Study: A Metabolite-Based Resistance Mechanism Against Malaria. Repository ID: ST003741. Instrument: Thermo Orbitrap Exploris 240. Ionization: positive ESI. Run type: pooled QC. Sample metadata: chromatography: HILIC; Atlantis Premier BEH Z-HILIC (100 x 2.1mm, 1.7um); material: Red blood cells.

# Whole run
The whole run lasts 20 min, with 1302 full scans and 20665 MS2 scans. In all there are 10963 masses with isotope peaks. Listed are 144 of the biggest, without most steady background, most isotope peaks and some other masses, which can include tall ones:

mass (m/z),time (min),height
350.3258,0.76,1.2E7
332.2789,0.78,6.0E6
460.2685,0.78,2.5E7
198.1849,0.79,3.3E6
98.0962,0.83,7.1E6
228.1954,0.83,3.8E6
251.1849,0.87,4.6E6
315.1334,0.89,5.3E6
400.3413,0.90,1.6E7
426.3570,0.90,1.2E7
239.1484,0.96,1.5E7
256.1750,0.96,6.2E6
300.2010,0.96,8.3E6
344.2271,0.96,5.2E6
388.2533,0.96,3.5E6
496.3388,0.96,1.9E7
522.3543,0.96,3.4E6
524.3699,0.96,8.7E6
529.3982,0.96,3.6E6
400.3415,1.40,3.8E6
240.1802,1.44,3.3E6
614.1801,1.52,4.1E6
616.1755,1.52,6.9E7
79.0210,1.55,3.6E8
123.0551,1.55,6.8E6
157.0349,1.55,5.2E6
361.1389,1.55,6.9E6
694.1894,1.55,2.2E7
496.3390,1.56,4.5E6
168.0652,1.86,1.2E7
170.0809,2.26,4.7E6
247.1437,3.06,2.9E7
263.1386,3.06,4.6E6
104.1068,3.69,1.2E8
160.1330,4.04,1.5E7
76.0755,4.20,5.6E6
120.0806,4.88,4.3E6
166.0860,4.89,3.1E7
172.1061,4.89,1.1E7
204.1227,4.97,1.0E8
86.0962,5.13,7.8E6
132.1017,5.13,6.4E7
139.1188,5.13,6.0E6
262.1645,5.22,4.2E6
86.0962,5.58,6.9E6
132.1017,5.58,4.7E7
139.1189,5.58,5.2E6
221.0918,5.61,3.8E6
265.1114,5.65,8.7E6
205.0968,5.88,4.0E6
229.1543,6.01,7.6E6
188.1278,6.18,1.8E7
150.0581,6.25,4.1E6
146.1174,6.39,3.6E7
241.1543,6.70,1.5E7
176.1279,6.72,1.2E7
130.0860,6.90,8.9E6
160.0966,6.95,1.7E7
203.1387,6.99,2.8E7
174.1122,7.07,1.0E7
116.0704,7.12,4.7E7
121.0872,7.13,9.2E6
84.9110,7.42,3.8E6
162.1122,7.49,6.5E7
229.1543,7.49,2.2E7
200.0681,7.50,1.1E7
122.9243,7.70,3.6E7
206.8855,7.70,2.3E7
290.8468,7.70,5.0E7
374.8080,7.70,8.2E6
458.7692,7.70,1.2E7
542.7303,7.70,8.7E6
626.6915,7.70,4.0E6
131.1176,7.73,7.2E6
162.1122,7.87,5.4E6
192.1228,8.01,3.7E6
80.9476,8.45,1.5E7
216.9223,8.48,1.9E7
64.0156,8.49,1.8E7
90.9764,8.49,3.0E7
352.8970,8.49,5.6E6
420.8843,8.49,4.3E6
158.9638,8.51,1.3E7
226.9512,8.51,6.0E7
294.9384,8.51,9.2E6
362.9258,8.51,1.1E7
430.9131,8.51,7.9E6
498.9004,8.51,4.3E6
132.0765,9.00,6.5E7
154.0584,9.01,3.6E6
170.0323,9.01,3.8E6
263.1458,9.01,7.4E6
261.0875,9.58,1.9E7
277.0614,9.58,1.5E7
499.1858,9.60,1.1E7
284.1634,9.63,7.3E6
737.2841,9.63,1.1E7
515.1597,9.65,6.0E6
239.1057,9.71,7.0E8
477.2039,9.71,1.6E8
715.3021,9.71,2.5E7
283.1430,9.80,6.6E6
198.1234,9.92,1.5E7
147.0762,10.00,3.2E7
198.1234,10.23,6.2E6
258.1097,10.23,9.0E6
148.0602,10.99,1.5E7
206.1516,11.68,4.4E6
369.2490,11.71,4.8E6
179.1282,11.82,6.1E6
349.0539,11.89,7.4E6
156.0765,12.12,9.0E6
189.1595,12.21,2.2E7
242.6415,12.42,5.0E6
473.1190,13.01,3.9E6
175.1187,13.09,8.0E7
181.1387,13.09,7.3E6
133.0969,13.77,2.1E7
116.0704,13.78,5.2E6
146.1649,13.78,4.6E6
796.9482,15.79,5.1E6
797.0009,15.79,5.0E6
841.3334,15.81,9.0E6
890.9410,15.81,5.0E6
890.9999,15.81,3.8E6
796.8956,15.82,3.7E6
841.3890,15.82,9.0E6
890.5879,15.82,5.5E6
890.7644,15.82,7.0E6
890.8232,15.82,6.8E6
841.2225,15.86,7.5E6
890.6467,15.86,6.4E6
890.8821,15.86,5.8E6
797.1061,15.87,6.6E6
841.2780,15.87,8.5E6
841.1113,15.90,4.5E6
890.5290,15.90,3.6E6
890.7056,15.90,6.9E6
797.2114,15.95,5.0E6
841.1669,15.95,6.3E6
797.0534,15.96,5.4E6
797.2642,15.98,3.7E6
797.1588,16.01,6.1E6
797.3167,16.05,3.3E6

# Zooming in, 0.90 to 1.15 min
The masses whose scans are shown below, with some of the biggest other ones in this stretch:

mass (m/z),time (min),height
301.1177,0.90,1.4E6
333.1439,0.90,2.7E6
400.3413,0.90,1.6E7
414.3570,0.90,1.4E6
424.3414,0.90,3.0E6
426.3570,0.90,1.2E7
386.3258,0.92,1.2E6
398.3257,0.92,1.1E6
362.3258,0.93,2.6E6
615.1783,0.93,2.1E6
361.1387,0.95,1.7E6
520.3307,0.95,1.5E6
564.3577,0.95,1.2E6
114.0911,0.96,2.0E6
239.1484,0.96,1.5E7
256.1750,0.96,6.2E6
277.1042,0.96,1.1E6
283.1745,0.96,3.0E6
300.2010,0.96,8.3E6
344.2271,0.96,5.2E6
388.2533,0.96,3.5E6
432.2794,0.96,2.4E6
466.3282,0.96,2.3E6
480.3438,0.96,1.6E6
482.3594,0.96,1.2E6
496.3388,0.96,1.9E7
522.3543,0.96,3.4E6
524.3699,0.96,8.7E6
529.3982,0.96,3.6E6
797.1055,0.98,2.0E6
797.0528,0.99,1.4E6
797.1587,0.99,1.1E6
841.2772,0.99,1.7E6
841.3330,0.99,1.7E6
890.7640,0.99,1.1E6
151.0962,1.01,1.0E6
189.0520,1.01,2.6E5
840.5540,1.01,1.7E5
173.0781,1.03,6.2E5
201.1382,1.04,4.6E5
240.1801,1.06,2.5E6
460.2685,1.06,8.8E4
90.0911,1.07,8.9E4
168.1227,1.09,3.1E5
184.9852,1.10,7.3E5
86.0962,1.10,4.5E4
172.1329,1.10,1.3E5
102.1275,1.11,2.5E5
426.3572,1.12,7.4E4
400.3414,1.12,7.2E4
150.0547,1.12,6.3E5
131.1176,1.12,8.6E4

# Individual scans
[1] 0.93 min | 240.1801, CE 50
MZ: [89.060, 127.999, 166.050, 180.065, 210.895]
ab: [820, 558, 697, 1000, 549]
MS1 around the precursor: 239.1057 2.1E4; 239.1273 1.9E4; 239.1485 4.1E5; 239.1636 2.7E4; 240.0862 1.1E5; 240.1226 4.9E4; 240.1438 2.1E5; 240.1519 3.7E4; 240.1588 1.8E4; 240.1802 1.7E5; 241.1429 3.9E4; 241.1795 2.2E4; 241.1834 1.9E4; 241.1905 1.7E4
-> The ion is C10H26NO5+. A better scan would help confirm this. Much of the strong signal is not assigned to this ion. The spectrum may be mixed.

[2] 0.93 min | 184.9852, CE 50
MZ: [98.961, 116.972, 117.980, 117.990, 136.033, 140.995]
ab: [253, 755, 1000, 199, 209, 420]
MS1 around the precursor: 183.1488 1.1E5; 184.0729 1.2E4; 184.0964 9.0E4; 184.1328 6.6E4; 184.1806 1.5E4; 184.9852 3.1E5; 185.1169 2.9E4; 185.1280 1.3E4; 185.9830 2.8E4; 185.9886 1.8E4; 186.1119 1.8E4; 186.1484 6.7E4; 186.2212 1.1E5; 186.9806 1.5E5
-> Likely inorganic or metal-containing ion.

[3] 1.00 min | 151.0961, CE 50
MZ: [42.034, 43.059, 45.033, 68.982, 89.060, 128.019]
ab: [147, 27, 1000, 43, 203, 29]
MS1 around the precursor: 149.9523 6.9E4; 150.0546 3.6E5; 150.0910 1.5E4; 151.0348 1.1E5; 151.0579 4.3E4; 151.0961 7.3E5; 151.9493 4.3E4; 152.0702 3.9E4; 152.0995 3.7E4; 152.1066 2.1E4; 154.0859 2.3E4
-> Tentatively Triethylene glycol, OCCOCCOCCO (C6H14O4, [M+H]+). Class: Organooxygen compounds.
Peak assignments: 45.033 C2H5O+; 89.060 C4H9O2+ (loss of C2H6O2)
Ranked candidates for C6H14O4 [M+H]+: 55% Triethylene glycol, OCCOCCOCCO; 45% not listed

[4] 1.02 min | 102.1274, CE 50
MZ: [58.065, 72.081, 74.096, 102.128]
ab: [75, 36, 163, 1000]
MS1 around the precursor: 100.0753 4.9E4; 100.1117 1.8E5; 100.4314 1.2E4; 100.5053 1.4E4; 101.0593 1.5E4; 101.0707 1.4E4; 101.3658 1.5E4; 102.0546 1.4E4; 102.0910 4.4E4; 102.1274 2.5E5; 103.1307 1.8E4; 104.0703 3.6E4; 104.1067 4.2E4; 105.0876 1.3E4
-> Likely formula C6H15N ([M+H]+, ion C6H16N+). Class: Organonitrogen compounds.
Peak assignments: 58.065 C3H8N+ (loss of C3H8); 72.081 C4H10N+ (loss of C2H6); 74.096 C4H12N+ (loss of C2H4); 102.128 C6H16N+ precursor
Ranked candidates for C6H15N [M+H]+: 45% Triethylamine, CCN(CC)CC; 55% not listed

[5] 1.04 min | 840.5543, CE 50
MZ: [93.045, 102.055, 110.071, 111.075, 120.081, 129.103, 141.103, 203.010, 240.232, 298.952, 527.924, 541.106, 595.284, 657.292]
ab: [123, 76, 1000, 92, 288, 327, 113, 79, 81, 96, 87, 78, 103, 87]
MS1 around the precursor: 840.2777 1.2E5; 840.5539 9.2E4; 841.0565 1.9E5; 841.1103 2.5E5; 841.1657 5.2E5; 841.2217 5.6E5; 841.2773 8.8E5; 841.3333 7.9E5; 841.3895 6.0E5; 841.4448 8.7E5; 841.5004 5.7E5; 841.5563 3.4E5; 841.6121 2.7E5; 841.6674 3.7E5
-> Small ions: 129.103 C6H13N2O+, 120.081 C8H10N+, 110.071 C5H8N3+, 102.055 C4H8NO2+, 93.045 C5H5N2+. Commonly read as 120.081 (phenylalanine immonium), 110.071 (histidine immonium), though other structures fit. No formula scored well. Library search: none. The spectrum may be mixed.

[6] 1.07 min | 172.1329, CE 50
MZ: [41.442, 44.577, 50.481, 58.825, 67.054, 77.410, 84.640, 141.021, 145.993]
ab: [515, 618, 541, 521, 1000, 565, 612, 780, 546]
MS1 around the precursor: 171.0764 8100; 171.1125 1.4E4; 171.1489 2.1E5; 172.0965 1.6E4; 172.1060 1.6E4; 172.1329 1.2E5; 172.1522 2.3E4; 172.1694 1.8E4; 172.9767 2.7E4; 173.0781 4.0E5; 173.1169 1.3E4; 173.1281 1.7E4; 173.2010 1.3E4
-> The ion is C9H18NO2+. Much of the strong signal is not assigned to this ion.

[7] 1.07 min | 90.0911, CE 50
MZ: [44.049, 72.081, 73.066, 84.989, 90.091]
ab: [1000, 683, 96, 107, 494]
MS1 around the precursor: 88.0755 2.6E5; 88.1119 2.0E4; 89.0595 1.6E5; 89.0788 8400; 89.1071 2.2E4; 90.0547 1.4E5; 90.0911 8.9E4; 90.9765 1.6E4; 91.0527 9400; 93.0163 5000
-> Likely formula C4H11NO ([M+H]+, ion C4H12NO+).
Peak assignments: 44.049 C2H6N+ (loss of C2H6O); 72.081 C4H10N+ (loss of H2O); 90.091 C4H12NO+ precursor
Ranked candidates for C4H11NO [M+H]+: 23% Dimethylethanolamine, CN(C)CCO; 17% 2-ethoxyethanamine, CCOCCN; 5% 3-aminobutan-1-ol, CC(N)CCO; 3% 2-(ethylamino)ethanol, CCNCCO; 3% 3-(methylamino)propan-1-ol, CNCCCO; 49% not listed

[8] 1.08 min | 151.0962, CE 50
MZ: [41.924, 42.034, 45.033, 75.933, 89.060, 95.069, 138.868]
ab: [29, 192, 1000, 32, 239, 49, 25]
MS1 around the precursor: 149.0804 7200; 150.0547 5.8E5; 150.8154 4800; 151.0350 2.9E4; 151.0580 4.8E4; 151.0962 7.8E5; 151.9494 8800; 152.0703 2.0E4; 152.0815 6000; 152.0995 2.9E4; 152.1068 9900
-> Tentatively Triethylene glycol, OCCOCCOCCO (C6H14O4, [M+H]+). Class: Organooxygen compounds.
Peak assignments: 45.033 C2H5O+; 89.060 C4H9O2+ (loss of C2H6O2)
Ranked candidates for C6H14O4 [M+H]+: 55% Triethylene glycol, OCCOCCOCCO; 45% not listed

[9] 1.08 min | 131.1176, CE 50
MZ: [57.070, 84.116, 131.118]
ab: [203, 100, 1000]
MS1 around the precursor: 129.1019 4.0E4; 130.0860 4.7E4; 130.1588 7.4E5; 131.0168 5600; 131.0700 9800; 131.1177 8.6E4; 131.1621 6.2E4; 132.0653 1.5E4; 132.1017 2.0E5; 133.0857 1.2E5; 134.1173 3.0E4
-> Likely formula C6H14N2O ([M+H]+, ion C6H15N2O+). A better scan would help confirm this.
Peak assignments: 57.070 C4H9+ (loss of C2H6N2O); 131.118 C6H15N2O+ precursor

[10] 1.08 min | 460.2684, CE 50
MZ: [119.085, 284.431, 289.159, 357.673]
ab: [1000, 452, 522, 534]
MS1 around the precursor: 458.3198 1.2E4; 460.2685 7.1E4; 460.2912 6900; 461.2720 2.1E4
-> Tentative composition C26H38NO6+. A better scan would help confirm this. Much of the strong signal is not assigned to this ion.

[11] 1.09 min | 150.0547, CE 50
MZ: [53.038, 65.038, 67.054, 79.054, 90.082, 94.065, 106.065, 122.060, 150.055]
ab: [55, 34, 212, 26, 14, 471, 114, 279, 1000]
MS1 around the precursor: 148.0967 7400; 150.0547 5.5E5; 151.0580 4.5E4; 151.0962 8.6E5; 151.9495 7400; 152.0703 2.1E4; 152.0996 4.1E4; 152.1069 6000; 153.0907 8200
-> The ion is C8H8NO2+. Class: Pyridines and derivatives.
Peak assignments: 53.038 C4H5+ (loss of C4H3NO2); 65.038 C5H5+ (loss of C3H3NO2); 67.054 C5H7+ (loss of C3HNO2); 79.054 C6H7+ (loss of C2HNO2); 94.065 C6H8N+ (loss of C2O2); 106.065 C7H8N+ (loss of CO2); 122.060 C7H8NO+ (loss of CO); 150.055 C8H8NO2+ precursor

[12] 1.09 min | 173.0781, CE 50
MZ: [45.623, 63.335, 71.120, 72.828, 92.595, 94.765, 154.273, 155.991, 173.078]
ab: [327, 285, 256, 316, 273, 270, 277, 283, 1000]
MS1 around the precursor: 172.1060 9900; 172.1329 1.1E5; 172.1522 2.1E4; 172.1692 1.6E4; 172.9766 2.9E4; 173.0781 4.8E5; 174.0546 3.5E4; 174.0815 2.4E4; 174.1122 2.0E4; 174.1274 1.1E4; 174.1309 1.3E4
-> Comes out with scan 3, and the two masses fit one molecule, C6H14O4, as [M+H]+ there and [M+Na]+ here. That would make the ion C6H14NaO4+.

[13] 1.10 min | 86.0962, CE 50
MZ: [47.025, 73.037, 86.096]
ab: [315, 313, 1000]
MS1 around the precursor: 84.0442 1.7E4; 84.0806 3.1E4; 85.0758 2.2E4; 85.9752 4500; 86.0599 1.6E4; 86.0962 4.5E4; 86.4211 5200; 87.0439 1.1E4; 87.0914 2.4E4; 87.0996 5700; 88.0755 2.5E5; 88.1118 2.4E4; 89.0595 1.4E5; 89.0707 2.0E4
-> The ion is C5H12N+. A better scan would help confirm this.

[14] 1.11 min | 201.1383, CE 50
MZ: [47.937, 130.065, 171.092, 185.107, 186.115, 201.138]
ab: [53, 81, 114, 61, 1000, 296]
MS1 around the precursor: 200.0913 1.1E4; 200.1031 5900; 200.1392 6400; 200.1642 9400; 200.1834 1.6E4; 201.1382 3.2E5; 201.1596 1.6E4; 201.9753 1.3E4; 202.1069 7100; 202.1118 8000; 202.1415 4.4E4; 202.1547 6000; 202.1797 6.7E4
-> Likely formula C13H16N2 ([M+H]+, ion C13H17N2+).
Peak assignments: 130.065 C9H8N+ (loss of C4H9N); 171.092 C11H11N2+ (loss of C2H6); 185.107 C12H13N2+ (loss of CH4); 186.115 C12H14N2+•; 201.138 C13H17N2+ precursor

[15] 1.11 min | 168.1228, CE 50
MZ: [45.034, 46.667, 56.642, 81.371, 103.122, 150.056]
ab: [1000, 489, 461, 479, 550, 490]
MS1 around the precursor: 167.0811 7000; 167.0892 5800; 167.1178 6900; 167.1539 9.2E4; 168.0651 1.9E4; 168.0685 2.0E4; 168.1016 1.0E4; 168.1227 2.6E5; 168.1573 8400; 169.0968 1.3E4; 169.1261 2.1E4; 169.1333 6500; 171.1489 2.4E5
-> Tentative composition C6H18NO4+. Much of the strong signal is not assigned to this ion.

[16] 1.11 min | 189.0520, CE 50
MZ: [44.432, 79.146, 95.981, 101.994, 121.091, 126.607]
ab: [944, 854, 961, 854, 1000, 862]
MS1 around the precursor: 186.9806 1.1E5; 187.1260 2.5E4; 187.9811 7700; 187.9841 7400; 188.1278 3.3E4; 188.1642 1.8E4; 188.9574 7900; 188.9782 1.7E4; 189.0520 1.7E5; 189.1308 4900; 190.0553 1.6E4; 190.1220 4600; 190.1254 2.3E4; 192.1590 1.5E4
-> Elutes with scan 3, and together they fit one molecule, C6H14O4, as [M+H]+ there and [M+K]+ here. The ion is then C6H14KO4+.

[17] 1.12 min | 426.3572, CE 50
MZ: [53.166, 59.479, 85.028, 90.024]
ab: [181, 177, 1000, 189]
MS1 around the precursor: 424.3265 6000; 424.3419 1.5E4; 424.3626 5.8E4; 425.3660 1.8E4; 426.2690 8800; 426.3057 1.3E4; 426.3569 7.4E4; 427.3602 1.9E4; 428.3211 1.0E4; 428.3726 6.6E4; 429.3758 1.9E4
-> The ion is C25H48NO4+. Class: Fatty Acyls. A better scan would help confirm this.
Peak assignments: 85.028 C4H5O2+

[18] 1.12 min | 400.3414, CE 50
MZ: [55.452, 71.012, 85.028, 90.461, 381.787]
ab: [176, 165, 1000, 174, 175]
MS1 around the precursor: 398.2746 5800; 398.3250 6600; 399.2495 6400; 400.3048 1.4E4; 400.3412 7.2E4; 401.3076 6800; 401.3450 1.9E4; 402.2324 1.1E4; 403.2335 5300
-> The ion is C23H46NO4+. Class: Fatty Acyls.
Peak assignments: 71.012 C3H3O2+; 85.028 C4H5O2+

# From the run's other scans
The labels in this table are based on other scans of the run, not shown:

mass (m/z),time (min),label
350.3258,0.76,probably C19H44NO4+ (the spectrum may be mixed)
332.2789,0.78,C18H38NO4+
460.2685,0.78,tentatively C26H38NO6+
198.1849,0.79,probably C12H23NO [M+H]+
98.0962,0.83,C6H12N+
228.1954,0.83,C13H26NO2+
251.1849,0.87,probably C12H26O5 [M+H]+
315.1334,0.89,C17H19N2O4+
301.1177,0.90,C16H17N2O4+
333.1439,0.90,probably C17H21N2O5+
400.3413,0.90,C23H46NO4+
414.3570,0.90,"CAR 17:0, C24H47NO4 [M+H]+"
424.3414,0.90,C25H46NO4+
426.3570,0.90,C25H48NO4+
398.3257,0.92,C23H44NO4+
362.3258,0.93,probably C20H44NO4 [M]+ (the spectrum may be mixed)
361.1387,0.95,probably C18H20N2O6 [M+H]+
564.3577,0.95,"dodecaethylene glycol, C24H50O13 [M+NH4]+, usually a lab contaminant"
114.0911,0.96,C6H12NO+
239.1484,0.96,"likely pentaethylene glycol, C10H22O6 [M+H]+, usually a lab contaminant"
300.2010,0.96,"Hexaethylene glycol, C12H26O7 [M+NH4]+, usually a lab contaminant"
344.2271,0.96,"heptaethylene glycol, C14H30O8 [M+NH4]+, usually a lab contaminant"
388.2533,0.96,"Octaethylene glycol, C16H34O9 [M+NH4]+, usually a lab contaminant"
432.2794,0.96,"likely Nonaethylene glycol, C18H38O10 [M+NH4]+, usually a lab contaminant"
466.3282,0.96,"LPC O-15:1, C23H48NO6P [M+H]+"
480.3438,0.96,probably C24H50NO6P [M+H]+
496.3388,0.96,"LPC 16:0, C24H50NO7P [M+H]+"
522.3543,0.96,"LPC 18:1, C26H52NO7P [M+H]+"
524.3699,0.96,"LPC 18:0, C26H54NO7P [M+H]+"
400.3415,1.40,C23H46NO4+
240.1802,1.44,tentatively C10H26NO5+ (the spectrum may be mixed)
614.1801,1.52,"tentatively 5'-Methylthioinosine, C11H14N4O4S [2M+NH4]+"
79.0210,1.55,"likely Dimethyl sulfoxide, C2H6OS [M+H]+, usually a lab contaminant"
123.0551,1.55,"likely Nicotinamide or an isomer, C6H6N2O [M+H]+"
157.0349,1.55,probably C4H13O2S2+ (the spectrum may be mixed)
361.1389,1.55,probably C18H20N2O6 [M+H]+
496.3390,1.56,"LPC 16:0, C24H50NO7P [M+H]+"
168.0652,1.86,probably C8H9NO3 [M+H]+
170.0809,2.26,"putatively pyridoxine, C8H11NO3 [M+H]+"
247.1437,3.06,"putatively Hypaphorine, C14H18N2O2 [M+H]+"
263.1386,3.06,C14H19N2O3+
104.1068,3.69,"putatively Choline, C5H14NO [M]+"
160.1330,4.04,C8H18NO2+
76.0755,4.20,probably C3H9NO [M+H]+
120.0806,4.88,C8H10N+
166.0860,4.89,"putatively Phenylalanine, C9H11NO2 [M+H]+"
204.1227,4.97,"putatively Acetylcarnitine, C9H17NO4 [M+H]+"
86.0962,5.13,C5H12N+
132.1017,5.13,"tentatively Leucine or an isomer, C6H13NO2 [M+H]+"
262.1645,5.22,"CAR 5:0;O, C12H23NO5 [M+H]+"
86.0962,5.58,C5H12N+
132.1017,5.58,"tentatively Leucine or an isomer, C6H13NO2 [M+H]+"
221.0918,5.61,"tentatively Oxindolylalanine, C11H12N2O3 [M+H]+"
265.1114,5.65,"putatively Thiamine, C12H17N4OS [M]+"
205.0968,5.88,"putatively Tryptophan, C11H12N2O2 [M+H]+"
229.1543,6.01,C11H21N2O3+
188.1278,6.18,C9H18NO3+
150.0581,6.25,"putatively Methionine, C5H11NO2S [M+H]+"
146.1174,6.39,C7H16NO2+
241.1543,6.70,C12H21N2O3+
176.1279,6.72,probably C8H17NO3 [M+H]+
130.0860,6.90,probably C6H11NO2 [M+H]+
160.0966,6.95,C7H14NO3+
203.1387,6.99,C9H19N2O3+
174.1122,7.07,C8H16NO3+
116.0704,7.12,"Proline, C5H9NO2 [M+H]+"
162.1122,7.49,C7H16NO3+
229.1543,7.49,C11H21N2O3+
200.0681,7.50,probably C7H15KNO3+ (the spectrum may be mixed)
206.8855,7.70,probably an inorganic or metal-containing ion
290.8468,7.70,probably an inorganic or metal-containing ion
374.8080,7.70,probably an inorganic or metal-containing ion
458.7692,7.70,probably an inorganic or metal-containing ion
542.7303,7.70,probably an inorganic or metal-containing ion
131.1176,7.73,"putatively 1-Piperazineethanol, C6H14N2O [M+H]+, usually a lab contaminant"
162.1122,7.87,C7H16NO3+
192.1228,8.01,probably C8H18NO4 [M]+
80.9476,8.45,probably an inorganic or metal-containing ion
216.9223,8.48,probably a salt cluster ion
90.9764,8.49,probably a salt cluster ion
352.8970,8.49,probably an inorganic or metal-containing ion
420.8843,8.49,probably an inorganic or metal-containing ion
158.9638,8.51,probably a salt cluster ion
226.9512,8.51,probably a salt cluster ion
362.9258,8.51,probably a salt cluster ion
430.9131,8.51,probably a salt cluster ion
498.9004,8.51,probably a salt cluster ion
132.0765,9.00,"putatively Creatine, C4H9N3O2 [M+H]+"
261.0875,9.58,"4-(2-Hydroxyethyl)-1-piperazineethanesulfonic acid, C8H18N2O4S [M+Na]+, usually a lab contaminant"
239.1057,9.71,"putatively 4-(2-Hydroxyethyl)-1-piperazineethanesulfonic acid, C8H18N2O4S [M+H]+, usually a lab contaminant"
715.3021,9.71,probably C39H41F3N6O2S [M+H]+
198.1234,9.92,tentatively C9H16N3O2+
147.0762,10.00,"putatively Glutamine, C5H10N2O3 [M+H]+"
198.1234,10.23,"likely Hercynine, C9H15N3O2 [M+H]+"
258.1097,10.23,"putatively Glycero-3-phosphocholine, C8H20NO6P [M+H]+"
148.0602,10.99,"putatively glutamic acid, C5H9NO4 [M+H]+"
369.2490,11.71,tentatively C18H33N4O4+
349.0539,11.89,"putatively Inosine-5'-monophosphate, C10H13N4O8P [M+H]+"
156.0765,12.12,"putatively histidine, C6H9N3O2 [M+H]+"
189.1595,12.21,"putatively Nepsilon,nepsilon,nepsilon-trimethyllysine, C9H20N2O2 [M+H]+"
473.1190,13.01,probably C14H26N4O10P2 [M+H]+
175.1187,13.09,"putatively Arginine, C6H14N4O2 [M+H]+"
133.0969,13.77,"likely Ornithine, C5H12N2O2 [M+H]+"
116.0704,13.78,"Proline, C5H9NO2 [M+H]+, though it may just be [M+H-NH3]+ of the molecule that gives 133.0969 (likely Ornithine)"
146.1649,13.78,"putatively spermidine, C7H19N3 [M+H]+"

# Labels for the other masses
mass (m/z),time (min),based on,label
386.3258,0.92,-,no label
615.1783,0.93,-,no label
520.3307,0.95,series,"probably an ethoxylated polymer, one of a series 44.026 Da apart in neutral mass"
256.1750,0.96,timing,"probably [M+NH4]+ of the molecule that gives 239.1484 (likely pentaethylene glycol), usually a lab contaminant"
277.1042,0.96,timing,"probably [M+K]+ of the molecule that gives 239.1484 (likely pentaethylene glycol), usually a lab contaminant"
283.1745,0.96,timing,"probably [M+H]+ of the molecule that gives 300.2010 (Hexaethylene glycol), usually a lab contaminant"
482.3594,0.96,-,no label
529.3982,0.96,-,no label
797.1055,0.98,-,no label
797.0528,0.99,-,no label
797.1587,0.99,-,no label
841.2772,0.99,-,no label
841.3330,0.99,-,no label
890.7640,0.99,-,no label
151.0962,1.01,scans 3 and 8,"tentatively Triethylene glycol, C6H14O4 [M+H]+, usually a lab contaminant"
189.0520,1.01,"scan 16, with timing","probably [M+K]+ of the molecule that gives 151.0962 (tentatively Triethylene glycol), usually a lab contaminant"
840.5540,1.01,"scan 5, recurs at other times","no label (perhaps background, or a peak's tail)"
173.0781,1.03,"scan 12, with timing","probably [M+Na]+ of the molecule that gives 151.0962 (tentatively Triethylene glycol), usually a lab contaminant"
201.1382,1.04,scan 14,probably C13H16N2 [M+H]+
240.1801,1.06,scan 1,probably C10H26NO5+ (the spectrum may be mixed)
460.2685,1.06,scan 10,tentatively C26H38NO6+ (the spectrum may be mixed)
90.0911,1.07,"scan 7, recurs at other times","probably C4H11NO [M+H]+ (perhaps background, or a peak's tail)"
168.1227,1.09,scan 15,"tentatively C6H18NO4+ (the spectrum may be mixed), in a PEG-type series, so probably a contaminant"
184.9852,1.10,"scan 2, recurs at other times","probably an inorganic or metal-containing ion (perhaps background, or a peak's tail)"
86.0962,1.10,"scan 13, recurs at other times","probably C5H12N+ (perhaps background, or a peak's tail)"
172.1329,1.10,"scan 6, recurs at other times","probably C9H18NO2+ (the spectrum may be mixed) (perhaps background, or a peak's tail)"
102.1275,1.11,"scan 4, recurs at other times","probably C6H15N [M+H]+ (perhaps background, or a peak's tail)"
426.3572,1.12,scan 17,probably C25H48NO4+
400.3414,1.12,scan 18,C23H46NO4+
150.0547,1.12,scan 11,C8H8NO2+
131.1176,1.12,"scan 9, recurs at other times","probably C6H14N2O [M+H]+ (perhaps background, or a peak's tail)"
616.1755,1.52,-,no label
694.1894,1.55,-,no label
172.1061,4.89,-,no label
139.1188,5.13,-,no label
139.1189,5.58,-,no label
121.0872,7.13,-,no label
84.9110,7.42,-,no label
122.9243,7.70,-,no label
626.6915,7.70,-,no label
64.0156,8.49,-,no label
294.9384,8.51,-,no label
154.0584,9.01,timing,probably [M+Na]+ of the molecule that gives 132.0765 (putatively Creatine)
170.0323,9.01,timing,probably [M+K]+ of the molecule that gives 132.0765 (putatively Creatine)
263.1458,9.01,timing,probably [2M+H]+ of the molecule that gives 132.0765 (putatively Creatine)
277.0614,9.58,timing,"probably [M+K]+ of the molecule that gives 261.0875 (C8H18N2O4S), usually a lab contaminant"
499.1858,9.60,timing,"probably [2M+Na]+ of the molecule that gives 261.0875 (C8H18N2O4S), usually a lab contaminant"
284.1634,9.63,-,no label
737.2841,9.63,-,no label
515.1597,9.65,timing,"probably [2M+K]+ of the molecule that gives 261.0875 (C8H18N2O4S), usually a lab contaminant"
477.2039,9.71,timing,"probably [2M+H]+ of the molecule that gives 239.1057 (C8H18N2O4S), usually a lab contaminant"
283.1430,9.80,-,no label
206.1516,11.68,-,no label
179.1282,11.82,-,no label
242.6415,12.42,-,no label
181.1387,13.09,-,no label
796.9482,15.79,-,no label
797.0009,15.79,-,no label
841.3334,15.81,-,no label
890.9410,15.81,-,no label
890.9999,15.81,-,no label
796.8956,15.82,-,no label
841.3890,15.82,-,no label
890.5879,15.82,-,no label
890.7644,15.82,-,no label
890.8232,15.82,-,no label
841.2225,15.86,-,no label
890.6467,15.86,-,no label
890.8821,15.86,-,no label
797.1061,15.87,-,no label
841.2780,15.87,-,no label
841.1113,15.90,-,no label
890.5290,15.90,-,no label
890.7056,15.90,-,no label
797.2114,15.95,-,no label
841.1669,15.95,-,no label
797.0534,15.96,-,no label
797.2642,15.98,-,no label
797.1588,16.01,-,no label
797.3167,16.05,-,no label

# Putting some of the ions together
- At 0.96 min, 3 masses probably come from one molecule, likely pentaethylene glycol (C10H22O6), usually a lab contaminant: 239.1484 [M+H]+, 256.1750 [M+NH4]+ and 277.1042 [M+K]+.
- At 0.96 min, 2 masses probably come from one molecule, Hexaethylene glycol (C12H26O7), usually a lab contaminant: 300.2010 [M+NH4]+ and 283.1745 [M+H]+.
- At 1.01 min, 3 masses probably come from one molecule, tentatively Triethylene glycol (C6H14O4), usually a lab contaminant: 151.0962 [M+H]+, 173.0781 [M+Na]+ and 189.0520 [M+K]+.
- At 9.00 min, 4 masses probably come from one molecule, putatively Creatine (C4H9N3O2): 132.0765 [M+H]+, 154.0584 [M+Na]+, 170.0323 [M+K]+ and 263.1458 [2M+H]+.
- At 9.58 min, 4 masses probably come from one molecule, 4-(2-Hydroxyethyl)-1-piperazineethanesulfonic acid (C8H18N2O4S), usually a lab contaminant: 261.0875 [M+Na]+, 277.0614 [M+K]+, 499.1858 [2M+Na]+ and 515.1597 [2M+K]+.
- At 9.71 min, 2 masses probably come from one molecule, putatively 4-(2-Hydroxyethyl)-1-piperazineethanesulfonic acid (C8H18N2O4S), usually a lab contaminant: 239.1057 [M+H]+ and 477.2039 [2M+H]+.